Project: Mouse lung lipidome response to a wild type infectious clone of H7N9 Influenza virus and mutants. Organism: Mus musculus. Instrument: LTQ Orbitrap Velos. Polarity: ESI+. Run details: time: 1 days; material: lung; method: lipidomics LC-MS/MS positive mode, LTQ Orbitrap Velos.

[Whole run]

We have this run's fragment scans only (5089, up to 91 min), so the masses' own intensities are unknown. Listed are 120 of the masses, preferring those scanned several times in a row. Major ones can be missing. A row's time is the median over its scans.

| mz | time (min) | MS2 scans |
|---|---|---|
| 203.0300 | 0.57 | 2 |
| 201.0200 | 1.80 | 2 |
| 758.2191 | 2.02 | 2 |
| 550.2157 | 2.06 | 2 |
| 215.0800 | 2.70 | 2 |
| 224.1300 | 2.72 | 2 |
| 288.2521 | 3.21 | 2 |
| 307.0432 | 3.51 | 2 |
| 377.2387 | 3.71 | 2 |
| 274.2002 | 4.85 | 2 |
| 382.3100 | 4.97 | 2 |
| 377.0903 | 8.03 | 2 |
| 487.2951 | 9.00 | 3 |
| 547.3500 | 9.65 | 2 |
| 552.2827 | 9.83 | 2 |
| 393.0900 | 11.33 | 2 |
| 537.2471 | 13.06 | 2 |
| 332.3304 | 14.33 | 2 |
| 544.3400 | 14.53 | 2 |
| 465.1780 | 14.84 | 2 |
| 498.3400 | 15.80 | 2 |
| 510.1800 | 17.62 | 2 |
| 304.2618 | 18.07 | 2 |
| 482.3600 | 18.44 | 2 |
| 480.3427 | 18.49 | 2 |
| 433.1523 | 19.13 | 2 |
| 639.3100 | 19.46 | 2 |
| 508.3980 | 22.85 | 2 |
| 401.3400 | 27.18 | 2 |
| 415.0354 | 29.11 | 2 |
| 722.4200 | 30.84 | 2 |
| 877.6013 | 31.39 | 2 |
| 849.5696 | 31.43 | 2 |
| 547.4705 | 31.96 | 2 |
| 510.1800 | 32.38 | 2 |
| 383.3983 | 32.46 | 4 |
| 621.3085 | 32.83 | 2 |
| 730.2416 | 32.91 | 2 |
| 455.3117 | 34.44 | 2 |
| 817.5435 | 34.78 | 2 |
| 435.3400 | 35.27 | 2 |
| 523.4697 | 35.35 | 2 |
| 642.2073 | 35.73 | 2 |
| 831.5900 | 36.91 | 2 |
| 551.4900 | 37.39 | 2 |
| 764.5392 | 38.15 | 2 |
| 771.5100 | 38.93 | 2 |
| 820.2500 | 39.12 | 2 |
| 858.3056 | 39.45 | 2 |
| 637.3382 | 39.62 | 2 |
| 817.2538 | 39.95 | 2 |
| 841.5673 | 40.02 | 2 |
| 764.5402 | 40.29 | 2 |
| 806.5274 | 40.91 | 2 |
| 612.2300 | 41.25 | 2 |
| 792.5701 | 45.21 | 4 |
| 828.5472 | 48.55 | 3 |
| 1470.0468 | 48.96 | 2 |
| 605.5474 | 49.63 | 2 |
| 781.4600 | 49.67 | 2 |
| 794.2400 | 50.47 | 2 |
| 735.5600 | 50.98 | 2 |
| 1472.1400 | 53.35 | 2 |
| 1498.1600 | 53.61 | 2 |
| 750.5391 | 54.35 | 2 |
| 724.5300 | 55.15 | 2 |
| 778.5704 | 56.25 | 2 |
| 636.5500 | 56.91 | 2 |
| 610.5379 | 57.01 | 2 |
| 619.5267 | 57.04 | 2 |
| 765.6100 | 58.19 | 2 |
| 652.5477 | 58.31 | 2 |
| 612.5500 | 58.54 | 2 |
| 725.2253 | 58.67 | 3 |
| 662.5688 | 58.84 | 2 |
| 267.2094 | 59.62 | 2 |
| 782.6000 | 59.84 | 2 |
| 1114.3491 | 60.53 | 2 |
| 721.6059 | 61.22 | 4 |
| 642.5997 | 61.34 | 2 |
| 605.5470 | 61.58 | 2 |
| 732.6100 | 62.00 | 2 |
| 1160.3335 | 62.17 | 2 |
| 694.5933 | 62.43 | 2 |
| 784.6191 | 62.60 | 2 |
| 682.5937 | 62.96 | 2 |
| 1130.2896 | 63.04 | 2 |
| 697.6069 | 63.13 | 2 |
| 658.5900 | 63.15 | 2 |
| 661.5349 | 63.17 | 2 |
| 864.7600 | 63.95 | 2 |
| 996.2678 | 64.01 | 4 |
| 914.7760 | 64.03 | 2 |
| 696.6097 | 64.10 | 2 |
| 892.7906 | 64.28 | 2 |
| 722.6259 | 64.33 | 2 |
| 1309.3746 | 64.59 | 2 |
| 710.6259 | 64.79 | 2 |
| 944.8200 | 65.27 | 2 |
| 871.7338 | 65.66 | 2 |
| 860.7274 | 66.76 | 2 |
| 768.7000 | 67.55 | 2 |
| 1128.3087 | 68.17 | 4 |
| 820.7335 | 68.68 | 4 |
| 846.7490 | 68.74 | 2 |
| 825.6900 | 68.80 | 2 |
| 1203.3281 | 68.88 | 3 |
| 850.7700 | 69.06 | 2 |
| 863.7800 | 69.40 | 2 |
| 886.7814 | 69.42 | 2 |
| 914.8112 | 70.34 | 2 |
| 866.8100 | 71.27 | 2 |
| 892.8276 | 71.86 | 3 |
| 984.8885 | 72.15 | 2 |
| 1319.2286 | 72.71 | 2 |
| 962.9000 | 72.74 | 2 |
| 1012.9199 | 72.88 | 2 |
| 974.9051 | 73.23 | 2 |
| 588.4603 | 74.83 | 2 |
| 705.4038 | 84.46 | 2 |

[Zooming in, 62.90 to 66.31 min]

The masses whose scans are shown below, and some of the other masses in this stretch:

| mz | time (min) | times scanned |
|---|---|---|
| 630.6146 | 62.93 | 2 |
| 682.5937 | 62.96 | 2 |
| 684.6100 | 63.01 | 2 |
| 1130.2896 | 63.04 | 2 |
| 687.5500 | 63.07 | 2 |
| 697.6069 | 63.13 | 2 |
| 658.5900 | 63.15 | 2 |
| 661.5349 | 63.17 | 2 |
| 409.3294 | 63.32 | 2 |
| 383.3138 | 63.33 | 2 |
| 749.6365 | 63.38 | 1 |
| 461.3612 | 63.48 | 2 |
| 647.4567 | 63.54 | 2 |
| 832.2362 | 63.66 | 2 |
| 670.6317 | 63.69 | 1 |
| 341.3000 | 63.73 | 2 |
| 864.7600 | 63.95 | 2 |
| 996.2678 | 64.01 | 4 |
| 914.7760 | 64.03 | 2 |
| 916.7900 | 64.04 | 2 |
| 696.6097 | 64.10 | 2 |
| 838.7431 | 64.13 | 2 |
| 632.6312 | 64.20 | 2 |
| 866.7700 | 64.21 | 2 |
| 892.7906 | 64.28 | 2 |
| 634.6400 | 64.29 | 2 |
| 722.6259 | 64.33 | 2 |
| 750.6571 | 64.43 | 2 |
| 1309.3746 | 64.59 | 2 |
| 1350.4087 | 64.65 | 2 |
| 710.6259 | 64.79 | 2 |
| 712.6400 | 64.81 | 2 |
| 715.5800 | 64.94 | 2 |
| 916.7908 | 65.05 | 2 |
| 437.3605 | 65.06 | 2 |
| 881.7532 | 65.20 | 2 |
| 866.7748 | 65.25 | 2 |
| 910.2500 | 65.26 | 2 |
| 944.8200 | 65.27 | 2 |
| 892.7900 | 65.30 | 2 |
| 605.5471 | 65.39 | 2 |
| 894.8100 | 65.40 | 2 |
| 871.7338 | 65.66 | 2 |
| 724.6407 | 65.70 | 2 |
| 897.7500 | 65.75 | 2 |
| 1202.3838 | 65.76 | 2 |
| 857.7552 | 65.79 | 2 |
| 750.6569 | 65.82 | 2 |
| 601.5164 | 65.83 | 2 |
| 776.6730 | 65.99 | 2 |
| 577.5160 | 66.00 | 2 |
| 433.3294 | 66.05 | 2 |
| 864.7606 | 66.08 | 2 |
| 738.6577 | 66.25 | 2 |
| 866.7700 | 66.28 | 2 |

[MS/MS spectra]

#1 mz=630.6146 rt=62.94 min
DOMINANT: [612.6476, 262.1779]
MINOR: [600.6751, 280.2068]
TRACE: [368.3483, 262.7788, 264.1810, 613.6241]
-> Ion formula C42H80NO2+; adduct and structure open. This scan alone may not settle the call. Much of the strong signal is not assigned to this ion.

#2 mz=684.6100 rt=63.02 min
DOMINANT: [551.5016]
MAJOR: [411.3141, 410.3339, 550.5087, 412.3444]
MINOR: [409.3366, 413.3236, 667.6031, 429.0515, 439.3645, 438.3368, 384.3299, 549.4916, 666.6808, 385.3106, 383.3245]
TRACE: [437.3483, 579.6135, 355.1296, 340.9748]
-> Tentative composition C41H82NO6+.

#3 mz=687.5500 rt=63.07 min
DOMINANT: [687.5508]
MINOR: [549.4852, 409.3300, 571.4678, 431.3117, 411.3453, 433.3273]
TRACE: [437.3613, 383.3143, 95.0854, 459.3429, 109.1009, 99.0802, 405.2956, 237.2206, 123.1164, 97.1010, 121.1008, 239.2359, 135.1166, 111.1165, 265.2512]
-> Likely formula C41H76O6 ([M+Na]+, ion C41H76NaO6+). Likely class: Glycerolipids.
Peak assignments:
- 95.0854 C7H11+
- 97.1010 C7H13+
- 99.0802 C6H11O+
- 109.1009 C8H13+
- 111.1165 C8H15+
- 121.1008 C9H13+
- 123.1164 C9H15+
- 135.1166 C10H15+
- 237.2206 C16H29O+
- 239.2359 C16H31O+
- 265.2512 C18H33O+
- 383.3143 C23H43O4+
- 405.2956 C23H42NaO4+
- 409.3300 C25H45O4+
- 431.3117 C25H44NaO4+
- 433.3273 C25H46NaO4+
- 437.3613 C27H49O4+
- 459.3429 C27H48NaO4+
- 571.4678 C35H64NaO4+
- 687.5508 C41H76NaO6+ precursor

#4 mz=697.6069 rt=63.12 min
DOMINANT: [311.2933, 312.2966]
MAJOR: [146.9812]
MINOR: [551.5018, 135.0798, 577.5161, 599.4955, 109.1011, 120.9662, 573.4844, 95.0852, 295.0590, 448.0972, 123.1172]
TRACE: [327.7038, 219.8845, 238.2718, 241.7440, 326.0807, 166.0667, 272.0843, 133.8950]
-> Tentative composition C41H81N2O6+. This ion alone may not settle the call.

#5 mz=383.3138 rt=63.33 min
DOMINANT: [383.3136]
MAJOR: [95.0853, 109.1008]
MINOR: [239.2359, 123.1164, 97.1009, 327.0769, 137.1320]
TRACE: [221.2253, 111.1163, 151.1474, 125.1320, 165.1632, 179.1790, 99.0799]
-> Tentative composition C23H43O4+.
Peak assignments:
- 95.0853 C7H11+
- 97.1009 C7H13+
- 109.1008 C8H13+
- 111.1163 C8H15+
- 123.1164 C9H15+
- 125.1320 C9H17+
- 137.1320 C10H17+
- 151.1474 C11H19+
- 165.1632 C12H21+
- 221.2253 C16H29+
- 239.2359 C16H31O+
- 383.3136 C23H43O4+ precursor

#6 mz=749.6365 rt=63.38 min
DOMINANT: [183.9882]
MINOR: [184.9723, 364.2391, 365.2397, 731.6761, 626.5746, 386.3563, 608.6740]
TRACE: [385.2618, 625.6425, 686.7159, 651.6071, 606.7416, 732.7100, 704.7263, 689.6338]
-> Tentative composition C45H85N2O6+. This ion alone may not settle the call.

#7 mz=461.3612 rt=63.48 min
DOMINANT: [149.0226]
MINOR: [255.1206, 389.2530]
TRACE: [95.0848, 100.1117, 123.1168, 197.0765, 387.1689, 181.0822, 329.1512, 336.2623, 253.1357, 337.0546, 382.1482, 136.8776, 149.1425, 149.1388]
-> Likely formula C29H48O4 ([M+H]+, ion C29H49O4+). Likely class: Benzene and substituted derivatives.
Peak assignments:
- 149.0226 C8H5O3+
Structure candidates for C29H48O4 [M+H]+, most likely first:
- 1-O-decyl 2-O-undecyl benzene-1,2-dicarboxylate, CCCCCCCCCCCOC(=O)c1ccccc1C(=O)OCCCCCCCCCC 0.16
- 2-henicosoxycarbonylbenzoic acid, CCCCCCCCCCCCCCCCCCCCCOC(=O)c1ccccc1C(=O)O 0.10
- 2-O-heptan-2-yl 1-O-tetradecyl benzene-1,2-dicarboxylate, CCCCCCCCCCCCCCOC(=O)c1ccccc1C(=O)OC(C)CCCCC 0.03
- something else 0.71

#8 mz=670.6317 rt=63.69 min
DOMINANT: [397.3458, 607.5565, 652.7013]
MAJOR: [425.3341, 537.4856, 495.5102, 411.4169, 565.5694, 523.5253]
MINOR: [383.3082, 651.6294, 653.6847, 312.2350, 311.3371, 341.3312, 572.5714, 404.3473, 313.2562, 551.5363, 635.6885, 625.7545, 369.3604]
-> Tentative composition C41H84NO5+.

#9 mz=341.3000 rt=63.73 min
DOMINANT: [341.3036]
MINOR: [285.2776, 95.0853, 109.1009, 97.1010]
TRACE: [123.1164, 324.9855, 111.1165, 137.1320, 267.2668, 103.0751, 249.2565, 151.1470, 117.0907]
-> Small ions: 137.1320 C10H17+, 123.1164 C9H15+, 117.0907 C6H13O2+, 111.1165 C8H15+, 109.1009 C8H13+, 103.0751 C5H11O2+, 97.1010 C7H13+, 95.0853 C7H11+. No formula scored well. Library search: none.

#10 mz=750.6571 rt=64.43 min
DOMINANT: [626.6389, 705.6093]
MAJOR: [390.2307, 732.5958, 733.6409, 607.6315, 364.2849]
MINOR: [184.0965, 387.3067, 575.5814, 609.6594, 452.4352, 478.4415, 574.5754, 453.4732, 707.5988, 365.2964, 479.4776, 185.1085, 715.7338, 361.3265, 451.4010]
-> Tentative composition C46H88NO6+. This scan alone may not settle the call.

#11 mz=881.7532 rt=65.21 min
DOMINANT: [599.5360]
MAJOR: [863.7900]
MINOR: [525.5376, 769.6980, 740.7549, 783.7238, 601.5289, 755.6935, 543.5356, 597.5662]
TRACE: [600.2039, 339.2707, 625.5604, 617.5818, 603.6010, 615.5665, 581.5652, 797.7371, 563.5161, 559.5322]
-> Likely formula C57H100O6 ([M+H]+, ion C57H101O6+). Likely class: Glycerolipids. This scan alone may not settle the call.
Peak assignments:
- 525.5376 C38H69+
- 543.5356 C34H71O4+
- 599.5360 C40H71O3+
- 783.7238 C52H95O4+ (C5H6O2 lost)

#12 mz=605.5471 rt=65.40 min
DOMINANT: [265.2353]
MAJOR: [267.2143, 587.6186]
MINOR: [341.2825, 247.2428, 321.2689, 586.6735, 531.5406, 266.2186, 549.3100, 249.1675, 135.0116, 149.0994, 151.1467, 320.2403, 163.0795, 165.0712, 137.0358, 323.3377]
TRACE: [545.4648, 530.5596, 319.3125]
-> Tentative composition C39H73O4+.

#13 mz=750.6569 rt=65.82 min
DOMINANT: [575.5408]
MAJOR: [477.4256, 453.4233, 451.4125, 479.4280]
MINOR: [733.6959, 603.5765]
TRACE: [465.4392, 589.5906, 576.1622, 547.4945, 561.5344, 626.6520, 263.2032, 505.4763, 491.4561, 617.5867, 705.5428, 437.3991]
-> Ion formula C46H88NO6+; adduct and structure open. This scan alone may not settle the call.

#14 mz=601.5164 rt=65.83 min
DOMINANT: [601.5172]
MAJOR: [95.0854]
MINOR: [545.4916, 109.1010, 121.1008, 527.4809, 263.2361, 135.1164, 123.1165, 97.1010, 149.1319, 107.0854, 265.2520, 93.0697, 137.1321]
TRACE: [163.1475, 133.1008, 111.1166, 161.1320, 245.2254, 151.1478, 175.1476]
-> Tentative composition C39H69O4+.
Peak assignments:
- 93.0697 C7H9+
- 95.0854 C7H11+
- 97.1010 C7H13+
- 107.0854 C8H11+
- 109.1010 C8H13+
- 111.1166 C8H15+
- 121.1008 C9H13+
- 123.1165 C9H15+
- 133.1008 C10H13+
- 135.1164 C10H15+
- 137.1321 C10H17+
- 149.1319 C11H17+
- 151.1478 C11H19+
- 161.1320 C12H17+
- 163.1475 C12H19+
- 175.1476 C13H19+
- 245.2254 C18H29+
- 263.2361 C18H31O+
- 265.2520 C18H33O+
- 527.4809 C36H63O2+ (C3H6O2 lost)
- 545.4916 C36H65O3+ (C3H4O lost)
- 601.5172 C39H69O4+ precursor

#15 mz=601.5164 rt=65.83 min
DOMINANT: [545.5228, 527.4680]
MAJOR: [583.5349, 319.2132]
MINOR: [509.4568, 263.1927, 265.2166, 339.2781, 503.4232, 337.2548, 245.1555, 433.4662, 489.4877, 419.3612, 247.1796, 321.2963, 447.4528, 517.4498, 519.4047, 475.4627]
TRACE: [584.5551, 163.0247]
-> Tentative composition C39H69O4+. This scan alone may not settle the call. Much of the strong signal is not assigned to this ion.

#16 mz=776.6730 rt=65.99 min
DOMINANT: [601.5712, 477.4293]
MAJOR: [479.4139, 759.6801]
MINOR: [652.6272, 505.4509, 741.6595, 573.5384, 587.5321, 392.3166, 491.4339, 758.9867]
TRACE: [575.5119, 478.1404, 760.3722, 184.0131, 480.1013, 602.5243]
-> Tentative composition C48H90NO6+.

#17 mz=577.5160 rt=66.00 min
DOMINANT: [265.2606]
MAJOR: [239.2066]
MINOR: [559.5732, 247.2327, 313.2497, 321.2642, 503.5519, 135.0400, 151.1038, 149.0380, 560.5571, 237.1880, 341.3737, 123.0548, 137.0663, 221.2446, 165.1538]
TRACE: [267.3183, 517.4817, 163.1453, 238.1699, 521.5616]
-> Ion formula C37H69O4+; adduct and structure open. This scan alone may not settle the call.

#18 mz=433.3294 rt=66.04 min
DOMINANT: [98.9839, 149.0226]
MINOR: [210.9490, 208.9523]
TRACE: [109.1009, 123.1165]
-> Tentative composition C27H45O4+. Much of the strong signal is not assigned to this ion.

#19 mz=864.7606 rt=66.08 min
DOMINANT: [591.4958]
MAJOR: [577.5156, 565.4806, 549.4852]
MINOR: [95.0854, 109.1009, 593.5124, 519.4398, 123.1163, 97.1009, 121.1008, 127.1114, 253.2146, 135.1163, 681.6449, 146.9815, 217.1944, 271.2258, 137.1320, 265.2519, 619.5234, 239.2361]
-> Tentative composition C53H102NO7+.
Peak assignments:
- 95.0854 C7H11+
- 97.1009 C7H13+
- 109.1009 C8H13+
- 121.1008 C9H13+
- 123.1163 C9H15+
- 127.1114 C8H15O+
- 135.1163 C10H15+
- 137.1320 C10H17+
- 217.1944 C16H25+
- 239.2361 C16H31O+
- 253.2146 C16H29O2+
- 265.2519 C18H33O+
- 271.2258 C16H31O3+
- 519.4398 C33H59O4+
- 549.4852 C35H65O4+
- 565.4806 C35H65O5+
- 577.5156 C37H69O4+
- 591.4958 C37H67O5+
- 593.5124 C37H69O5+

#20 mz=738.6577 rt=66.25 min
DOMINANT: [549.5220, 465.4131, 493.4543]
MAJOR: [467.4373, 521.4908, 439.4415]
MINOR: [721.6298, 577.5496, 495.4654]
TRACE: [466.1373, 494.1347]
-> Ion formula C45H88NO6+; adduct and structure open. This scan alone may not settle the call.

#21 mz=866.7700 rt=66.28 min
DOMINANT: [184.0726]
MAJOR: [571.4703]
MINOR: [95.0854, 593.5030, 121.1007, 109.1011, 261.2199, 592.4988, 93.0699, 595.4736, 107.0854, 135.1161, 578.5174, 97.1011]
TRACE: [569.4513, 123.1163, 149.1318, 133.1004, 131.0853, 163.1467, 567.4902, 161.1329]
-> Small ions: 135.1161 C10H15+, 121.1007 C9H13+, 109.1011 C8H13+, 107.0854 C8H11+, 97.1011 C7H13+, 95.0854 C7H11+, 93.0699 C7H9+. No formula scored well. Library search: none.

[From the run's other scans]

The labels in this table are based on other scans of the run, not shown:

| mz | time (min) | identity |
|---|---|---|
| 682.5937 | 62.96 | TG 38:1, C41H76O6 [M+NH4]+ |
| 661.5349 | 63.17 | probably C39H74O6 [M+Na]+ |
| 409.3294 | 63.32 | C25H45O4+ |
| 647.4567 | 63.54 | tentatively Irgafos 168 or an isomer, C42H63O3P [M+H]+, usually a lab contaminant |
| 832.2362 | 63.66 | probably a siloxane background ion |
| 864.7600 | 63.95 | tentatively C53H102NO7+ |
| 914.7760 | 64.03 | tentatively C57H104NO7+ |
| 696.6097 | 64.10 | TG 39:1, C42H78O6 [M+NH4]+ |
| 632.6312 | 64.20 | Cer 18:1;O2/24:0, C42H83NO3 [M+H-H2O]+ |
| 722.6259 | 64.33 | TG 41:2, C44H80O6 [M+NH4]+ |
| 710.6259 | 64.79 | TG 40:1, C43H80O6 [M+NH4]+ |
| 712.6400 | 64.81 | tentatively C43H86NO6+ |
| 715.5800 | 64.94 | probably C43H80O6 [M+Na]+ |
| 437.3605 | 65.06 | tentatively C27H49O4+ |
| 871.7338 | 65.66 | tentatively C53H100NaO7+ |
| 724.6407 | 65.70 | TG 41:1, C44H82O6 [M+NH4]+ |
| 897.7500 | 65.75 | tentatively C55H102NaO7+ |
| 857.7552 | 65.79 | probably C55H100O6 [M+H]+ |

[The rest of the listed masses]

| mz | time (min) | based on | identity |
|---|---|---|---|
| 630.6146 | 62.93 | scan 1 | probably C42H80NO2+ (the spectrum may be mixed) |
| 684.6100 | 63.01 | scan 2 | tentatively C41H82NO6+ |
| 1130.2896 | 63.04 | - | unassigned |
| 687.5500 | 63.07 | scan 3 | probably C41H76O6 [M+Na]+ |
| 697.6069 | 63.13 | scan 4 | tentatively C41H81N2O6+ |
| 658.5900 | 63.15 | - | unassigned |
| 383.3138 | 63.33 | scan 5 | tentatively C23H43O4+ |
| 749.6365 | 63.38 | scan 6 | tentatively C45H85N2O6+ |
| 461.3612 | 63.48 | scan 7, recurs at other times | probably C29H48O4 [M+H]+ (perhaps background, or a peak's tail) |
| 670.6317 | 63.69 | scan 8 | tentatively C41H84NO5+ |
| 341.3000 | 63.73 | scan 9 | unassigned |
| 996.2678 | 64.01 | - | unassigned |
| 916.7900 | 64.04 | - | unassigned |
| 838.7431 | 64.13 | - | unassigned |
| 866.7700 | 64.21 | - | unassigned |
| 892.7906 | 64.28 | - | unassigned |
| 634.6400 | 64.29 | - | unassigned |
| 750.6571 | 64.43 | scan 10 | tentatively C46H88NO6+ |
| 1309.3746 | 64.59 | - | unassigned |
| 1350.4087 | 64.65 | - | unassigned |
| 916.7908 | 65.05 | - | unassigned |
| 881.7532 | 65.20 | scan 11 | probably C57H100O6 [M+H]+ |
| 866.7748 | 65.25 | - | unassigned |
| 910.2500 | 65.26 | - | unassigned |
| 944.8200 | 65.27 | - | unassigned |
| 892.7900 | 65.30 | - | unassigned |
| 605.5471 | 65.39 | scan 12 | tentatively C39H73O4+ |
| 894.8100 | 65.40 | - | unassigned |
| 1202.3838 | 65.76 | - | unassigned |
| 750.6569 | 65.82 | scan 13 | probably C46H88NO6+ |
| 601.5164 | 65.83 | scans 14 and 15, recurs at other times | tentatively C39H69O4+ (perhaps background, or a peak's tail) |
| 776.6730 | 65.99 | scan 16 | tentatively C48H90NO6+ |
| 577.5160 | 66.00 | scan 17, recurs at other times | probably C37H69O4+ (perhaps background, or a peak's tail) |
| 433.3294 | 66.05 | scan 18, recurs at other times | tentatively C27H45O4+ (the spectrum may be mixed) (perhaps background, or a peak's tail) |
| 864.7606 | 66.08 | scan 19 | tentatively C53H102NO7+ |
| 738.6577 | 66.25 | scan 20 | probably C45H88NO6+ |
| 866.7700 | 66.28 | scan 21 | unassigned |